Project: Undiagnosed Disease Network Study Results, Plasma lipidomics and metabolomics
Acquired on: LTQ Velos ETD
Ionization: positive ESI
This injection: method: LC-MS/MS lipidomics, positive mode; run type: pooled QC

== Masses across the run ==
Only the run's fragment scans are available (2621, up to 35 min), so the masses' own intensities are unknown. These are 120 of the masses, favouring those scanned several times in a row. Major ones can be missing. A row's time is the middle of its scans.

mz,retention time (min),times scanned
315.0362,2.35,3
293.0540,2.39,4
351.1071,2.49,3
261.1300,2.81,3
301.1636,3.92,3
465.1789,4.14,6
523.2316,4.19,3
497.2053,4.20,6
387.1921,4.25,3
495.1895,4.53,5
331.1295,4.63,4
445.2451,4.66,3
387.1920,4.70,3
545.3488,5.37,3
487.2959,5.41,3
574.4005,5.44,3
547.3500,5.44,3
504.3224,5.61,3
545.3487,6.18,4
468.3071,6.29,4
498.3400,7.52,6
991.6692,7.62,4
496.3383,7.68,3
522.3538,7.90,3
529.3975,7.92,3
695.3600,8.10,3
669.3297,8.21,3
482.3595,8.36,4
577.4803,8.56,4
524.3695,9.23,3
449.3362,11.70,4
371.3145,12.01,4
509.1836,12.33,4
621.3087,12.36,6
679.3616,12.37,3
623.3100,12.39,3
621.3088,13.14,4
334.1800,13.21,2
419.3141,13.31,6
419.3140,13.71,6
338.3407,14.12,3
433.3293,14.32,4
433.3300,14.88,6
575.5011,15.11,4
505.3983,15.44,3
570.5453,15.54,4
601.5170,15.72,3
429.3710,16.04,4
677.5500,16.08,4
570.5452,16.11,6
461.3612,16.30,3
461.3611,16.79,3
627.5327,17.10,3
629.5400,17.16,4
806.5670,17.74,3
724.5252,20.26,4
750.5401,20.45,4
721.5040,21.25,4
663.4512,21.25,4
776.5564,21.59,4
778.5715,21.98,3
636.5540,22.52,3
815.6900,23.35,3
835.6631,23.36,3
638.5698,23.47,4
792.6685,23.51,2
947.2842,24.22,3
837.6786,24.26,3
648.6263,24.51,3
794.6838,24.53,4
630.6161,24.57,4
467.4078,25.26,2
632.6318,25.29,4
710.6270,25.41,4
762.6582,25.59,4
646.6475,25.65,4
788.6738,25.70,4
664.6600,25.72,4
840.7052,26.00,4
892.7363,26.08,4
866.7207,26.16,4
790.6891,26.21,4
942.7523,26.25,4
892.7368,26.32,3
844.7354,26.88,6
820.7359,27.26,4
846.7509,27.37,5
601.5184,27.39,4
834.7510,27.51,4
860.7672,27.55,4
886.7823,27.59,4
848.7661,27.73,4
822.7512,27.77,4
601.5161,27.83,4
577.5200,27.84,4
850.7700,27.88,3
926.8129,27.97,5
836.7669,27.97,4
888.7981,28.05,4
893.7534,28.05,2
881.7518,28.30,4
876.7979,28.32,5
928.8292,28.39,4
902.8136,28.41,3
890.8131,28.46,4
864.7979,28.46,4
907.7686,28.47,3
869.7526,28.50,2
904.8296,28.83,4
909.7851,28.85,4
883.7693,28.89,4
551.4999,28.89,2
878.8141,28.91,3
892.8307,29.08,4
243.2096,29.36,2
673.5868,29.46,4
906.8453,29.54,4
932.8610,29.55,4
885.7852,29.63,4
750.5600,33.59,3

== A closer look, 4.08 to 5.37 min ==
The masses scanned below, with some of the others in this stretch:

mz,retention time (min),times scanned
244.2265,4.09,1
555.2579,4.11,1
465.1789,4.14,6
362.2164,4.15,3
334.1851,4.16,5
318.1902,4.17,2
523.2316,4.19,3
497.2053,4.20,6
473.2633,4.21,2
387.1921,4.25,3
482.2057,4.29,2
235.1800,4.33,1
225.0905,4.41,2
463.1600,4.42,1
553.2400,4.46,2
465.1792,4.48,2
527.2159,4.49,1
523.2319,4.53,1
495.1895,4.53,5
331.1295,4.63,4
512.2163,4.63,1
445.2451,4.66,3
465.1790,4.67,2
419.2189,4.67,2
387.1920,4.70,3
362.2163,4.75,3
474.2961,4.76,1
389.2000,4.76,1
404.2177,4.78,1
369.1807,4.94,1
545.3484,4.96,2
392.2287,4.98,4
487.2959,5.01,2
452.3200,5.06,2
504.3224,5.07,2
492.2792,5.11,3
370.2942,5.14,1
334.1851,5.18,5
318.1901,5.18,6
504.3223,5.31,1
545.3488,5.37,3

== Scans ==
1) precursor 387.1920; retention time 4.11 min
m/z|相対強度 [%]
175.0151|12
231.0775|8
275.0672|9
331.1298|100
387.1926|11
Neutral losses: C4H8 to 331.1298. Candidate ion formulas, none certain: C19H32O6P+, score 0.55; C24H28NaO3+, score 0.09. Assuming C19H32O6P+: assigned product ions: 331.1298 C15H24O6P+, 275.0672 C11H16O6P+, 231.0775 C10H16O4P+, 175.0151 C6H8O4P+.

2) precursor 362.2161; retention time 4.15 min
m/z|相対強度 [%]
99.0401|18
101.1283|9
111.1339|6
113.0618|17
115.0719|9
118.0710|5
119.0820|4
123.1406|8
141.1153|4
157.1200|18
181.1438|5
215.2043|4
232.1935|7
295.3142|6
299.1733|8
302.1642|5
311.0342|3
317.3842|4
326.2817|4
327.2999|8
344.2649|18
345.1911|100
The ion is C17H32NO7+. A better scan would help confirm this.
Assigned peaks:
  m/z 345.1911 C17H29O7+ (NH3 lost)
Possible structures for C17H28O7 [M+NH4]+ (probability):
  [6-oxo-6-(2-prop-2-enoyloxyethoxy)hexyl] 6-hydroxyhexanoate, C=CC(=O)OCCOC(=O)CCCCCOC(=O)CCCCCO, p=10%
  C=CC(=O)OCCCOC(C1COC(C)(C)O1)C1COC(C)(C)O1, p=4%
  not listed, p=86%

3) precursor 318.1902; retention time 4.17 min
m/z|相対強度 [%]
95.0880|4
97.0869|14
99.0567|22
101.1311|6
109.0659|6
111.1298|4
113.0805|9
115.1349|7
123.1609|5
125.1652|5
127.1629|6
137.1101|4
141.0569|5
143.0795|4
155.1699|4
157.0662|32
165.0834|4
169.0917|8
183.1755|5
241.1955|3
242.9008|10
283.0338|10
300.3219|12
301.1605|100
The ion is C15H28NO6+. A better scan would help confirm this.

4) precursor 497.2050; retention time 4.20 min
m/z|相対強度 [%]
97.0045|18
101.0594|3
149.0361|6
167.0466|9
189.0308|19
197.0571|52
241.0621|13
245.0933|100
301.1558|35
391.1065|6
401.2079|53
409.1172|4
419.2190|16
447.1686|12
Tentative composition C21H39O9P2+.
Assigned peaks:
  m/z 447.1686 C20H33O7P2+
  m/z 401.2079 C20H34O6P+ (CH5O3P lost)
  m/z 301.1558 C15H26O4P+ (C6H13O5P lost)
  m/z 245.0933 C11H18O4P+
  m/z 241.0621 C11H14O4P+
  m/z 197.0571 C6H14O5P+
  m/z 189.0308 C7H10O4P+
  m/z 167.0466 C5H12O4P+
  m/z 149.0361 C5H10O3P+
  m/z 97.0045 CH6O3P+

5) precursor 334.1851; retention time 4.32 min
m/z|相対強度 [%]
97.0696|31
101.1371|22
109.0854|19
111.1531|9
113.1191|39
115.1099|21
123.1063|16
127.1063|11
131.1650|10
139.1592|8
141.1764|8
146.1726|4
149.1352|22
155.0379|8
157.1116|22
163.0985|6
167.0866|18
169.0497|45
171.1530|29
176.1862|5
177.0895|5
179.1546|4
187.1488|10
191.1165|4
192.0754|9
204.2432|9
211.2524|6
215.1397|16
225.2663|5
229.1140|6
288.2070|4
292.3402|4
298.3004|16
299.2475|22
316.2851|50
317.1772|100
The ion is C15H28NO7+. A better scan would help confirm this. Some main peaks are unassigned, so the spectrum may be mixed.

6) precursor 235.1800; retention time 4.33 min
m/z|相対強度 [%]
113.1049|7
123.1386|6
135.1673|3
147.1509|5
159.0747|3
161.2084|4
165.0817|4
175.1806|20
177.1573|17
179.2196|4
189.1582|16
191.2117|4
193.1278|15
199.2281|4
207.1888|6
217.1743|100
Tentative composition C14H23N2O+. Some main peaks are unassigned, so the spectrum may be mixed.

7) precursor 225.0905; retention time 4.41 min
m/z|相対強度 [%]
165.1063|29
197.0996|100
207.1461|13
The ion is C15H13O2+. A better scan would help confirm this.

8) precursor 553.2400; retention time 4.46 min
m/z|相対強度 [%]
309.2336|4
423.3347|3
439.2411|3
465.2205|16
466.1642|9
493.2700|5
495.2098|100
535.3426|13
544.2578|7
Tentative composition C29H38NaO9+. A better scan would help confirm this. Some main peaks are unassigned, so the spectrum may be mixed.

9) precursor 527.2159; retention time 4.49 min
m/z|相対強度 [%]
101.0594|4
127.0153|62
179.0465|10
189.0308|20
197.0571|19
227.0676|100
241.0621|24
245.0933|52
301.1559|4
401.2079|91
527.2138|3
C22H41O10P2+; most likely C22H40O10P2 as [M+H]+. No structure assigned.
Assigned peaks:
  m/z 527.2138 precursor
  m/z 401.2079 C20H34O6P+ (C2H7O4P lost)
  m/z 245.0933 C11H18O4P+
  m/z 241.0621 C11H14O4P+
  m/z 227.0676 C7H16O6P+
  m/z 197.0571 C6H14O5P+
  m/z 189.0308 C7H10O4P+
  m/z 179.0465 C6H12O4P+
  m/z 127.0153 C2H8O4P+
  m/z 101.0594 C5H9O2+
Possible structures for C22H40O10P2 [M+H]+ (probability):
  COP(=O)(OC)OCC(CO)(CO)COP(=O)(OC)Oc1ccc(C(C)(C)C)cc1C(C)(C)C (in silico), p=14%
  not listed, p=86%

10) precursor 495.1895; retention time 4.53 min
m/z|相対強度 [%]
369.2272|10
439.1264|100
Neutral losses: C4H8 to 439.1264. Candidate ion formulas, none certain: C22H31N4O7S+, score 0.13.

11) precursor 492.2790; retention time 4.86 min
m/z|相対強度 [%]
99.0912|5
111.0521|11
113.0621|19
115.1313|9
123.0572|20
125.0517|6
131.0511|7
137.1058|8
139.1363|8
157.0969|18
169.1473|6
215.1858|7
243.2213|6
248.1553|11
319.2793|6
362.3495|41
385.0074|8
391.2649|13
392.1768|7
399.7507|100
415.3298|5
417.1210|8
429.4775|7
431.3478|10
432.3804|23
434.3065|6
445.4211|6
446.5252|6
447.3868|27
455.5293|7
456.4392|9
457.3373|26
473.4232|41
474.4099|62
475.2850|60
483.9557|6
The ion is C23H42NO10+. A better scan would help confirm this. Some main peaks are unassigned, so the spectrum may be mixed.

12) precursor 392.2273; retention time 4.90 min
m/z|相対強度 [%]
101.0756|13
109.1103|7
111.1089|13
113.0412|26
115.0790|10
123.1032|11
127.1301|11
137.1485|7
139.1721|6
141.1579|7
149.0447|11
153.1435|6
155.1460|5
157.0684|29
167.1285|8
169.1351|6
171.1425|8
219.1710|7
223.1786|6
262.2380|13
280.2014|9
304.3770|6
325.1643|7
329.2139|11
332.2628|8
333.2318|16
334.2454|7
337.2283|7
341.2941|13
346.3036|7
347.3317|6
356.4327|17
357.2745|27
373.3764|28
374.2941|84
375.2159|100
Tentative composition C18H34NO8+. A better scan would help confirm this. Some main peaks are unassigned, so the spectrum may be mixed.

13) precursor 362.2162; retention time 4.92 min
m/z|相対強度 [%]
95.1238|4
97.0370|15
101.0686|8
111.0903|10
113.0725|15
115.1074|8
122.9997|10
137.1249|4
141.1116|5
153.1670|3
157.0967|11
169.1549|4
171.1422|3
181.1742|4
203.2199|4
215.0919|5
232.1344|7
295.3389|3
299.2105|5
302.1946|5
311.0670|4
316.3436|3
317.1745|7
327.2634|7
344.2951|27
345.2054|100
The ion is C17H32NO7+. A better scan would help confirm this. Some main peaks are unassigned, so the spectrum may be mixed.

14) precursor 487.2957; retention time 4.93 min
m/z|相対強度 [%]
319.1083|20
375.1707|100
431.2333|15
[M+H]+ of C29H43O4P; best candidate, uncertain: CC(C)(C)c1cc2c(c(C(C)(C)C)c1)OP(=O)(O)Oc1c(cc(C(C)(C)C)cc1C(C)(C)C)C2.
Assigned peaks:
  m/z 431.2333 C25H36O4P+ (C4H8 lost)
  m/z 375.1707 C21H28O4P+ (C8H16 lost)
  m/z 319.1083 C17H20O4P+ (C12H24 lost)
Possible structures for C29H43O4P [M+H]+ (probability):
  CC(C)(C)c1cc2c(c(C(C)(C)C)c1)OP(=O)(O)Oc1c(cc(C(C)(C)C)cc1C(C)(C)C)C2, p=53%
  CC(C)(C)c1ccc2c(C(C)(C)C)c1Cc1c(C(C)(C)C)ccc(c1C(C)(C)C)OP(=O)(O)O2, p=4%
  COP1(=O)Oc2c(cc(C(C)(C)C)cc2C(C)(C)C)-c2cc(C(C)(C)C)cc(C(C)(C)C)c2O1, p=4%
  CC(C)(C)c1cc2c(c(C(C)(C)C)c1)Cc1c(cc(C(C)(C)C)cc1C(C)(C)C)OP(=O)(O)O2, p=4%
  not listed, p=35%

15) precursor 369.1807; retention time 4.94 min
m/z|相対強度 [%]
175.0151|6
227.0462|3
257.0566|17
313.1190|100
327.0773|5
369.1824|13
Tentative composition C21H25N2O4+. A better scan would help confirm this.

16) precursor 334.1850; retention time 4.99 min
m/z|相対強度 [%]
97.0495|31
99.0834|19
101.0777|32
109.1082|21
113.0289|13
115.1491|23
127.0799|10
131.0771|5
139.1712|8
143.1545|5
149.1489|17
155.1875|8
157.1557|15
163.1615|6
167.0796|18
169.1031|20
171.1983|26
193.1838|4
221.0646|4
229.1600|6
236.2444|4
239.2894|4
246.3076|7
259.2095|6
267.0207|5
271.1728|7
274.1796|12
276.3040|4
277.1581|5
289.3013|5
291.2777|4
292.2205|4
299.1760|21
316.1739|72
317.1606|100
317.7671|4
The ion is C15H28NO7+. A better scan would help confirm this.

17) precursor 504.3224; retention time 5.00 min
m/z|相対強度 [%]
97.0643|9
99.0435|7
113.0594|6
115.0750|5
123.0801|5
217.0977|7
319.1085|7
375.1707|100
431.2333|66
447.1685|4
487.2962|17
Elutes with scan 14, and the two masses fit one molecule, C29H43O4P, as [M+H]+ there and [M+NH4]+ here. That would make the ion C29H47NO4P+.
Assigned peaks:
  m/z 487.2962 C29H44O4P+ (NH3 lost)
  m/z 431.2333 C25H36O4P+ (C4H11N lost)
  m/z 375.1707 C21H28O4P+ (C8H19N lost)
  m/z 319.1085 C17H20O4P+ (C12H27N lost)
  m/z 217.0977 C10H18O3P+
  m/z 123.0801 C8H11O+
  m/z 97.0643 C6H9O+
Possible structures for C29H43O4P [M+NH4]+ (probability):
  CC(C)(C)c1cc2c(c(C(C)(C)C)c1)OP(=O)(O)Oc1c(cc(C(C)(C)C)cc1C(C)(C)C)C2, p=47%
  not listed, p=53%

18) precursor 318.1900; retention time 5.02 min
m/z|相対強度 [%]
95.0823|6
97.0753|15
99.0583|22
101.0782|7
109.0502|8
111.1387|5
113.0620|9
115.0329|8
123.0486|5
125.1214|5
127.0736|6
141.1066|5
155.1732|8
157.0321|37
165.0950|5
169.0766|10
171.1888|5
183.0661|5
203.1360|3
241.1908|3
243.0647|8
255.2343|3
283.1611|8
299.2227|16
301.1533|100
The ion is C15H28NO6+. A better scan would help confirm this.

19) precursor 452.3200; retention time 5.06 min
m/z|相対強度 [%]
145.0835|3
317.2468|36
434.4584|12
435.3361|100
The ion is C22H46NO8+. A better scan would help confirm this. Some main peaks are unassigned, so the spectrum may be mixed.

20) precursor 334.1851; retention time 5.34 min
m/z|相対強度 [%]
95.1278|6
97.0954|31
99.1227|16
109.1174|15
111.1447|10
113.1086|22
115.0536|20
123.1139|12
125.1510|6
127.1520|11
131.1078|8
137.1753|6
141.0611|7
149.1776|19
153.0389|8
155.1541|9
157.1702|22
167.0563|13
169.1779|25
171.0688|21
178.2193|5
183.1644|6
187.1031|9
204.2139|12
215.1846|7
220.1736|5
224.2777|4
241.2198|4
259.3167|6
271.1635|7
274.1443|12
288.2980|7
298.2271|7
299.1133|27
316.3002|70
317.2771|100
The ion is C15H28NO7+. A better scan would help confirm this. Some main peaks are unassigned, so the spectrum may be mixed.

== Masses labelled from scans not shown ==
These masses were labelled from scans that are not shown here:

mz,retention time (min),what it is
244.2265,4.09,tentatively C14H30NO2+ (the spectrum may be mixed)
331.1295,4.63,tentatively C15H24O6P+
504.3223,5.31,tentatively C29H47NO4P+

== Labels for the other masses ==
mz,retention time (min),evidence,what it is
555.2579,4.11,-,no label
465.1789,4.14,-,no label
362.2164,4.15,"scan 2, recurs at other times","probably C17H32NO7+ (perhaps background, or a peak's tail)"
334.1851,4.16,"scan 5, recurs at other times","probably C15H28NO7+ (the spectrum may be mixed) (perhaps background, or a peak's tail)"
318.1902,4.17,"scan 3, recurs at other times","probably C15H28NO6+ (perhaps background, or a peak's tail)"
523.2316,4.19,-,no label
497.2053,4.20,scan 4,tentatively C21H39O9P2+
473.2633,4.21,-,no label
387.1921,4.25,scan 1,no label
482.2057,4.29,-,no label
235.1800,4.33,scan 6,tentatively C14H23N2O+ (the spectrum may be mixed)
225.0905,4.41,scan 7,probably C15H13O2+
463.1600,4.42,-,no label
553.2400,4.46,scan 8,tentatively C29H38NaO9+ (the spectrum may be mixed)
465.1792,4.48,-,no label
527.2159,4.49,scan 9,probably C22H40O10P2 [M+H]+
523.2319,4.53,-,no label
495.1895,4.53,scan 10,no label
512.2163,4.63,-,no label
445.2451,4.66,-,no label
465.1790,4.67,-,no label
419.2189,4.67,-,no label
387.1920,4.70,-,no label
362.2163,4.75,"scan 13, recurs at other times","probably C17H32NO7+ (the spectrum may be mixed) (perhaps background, or a peak's tail)"
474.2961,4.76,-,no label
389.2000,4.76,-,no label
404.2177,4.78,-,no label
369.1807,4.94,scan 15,tentatively C21H25N2O4+
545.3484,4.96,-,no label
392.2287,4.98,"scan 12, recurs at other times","tentatively C18H34NO8+ (the spectrum may be mixed) (perhaps background, or a peak's tail)"
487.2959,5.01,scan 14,"tentatively CC(C)(C)c1cc2c(c(C(C)(C)C)c1)OP(=O)(O)Oc1c(cc(C(C)(C)C)cc1C(C)(C)C)C2, C29H43O4P [M+H]+, usually a lab contaminant"
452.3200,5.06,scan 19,probably C22H46NO8+ (the spectrum may be mixed)
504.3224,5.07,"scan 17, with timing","probably [M+NH4]+ of the molecule that gives 487.2959 (C29H43O4P), usually a lab contaminant"
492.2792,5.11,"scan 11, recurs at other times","probably C23H42NO10+ (the spectrum may be mixed) (perhaps background, or a peak's tail)"
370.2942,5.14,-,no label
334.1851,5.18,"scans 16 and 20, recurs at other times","probably C15H28NO7+ (perhaps background, or a peak's tail)"
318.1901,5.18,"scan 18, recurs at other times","probably C15H28NO6+ (perhaps background, or a peak's tail)"
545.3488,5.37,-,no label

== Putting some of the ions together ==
- At 5.01 min, 2 masses probably come from one molecule, tentatively CC(C)(C)c1cc2c(c(C(C)(C)C)c1)OP(=O)(O)Oc1c(cc(C(C)(C)C)cc1C(C)(C)C)C2 (C29H43O4P), usually a lab contaminant: 487.2959 [M+H]+ and 504.3224 [M+NH4]+.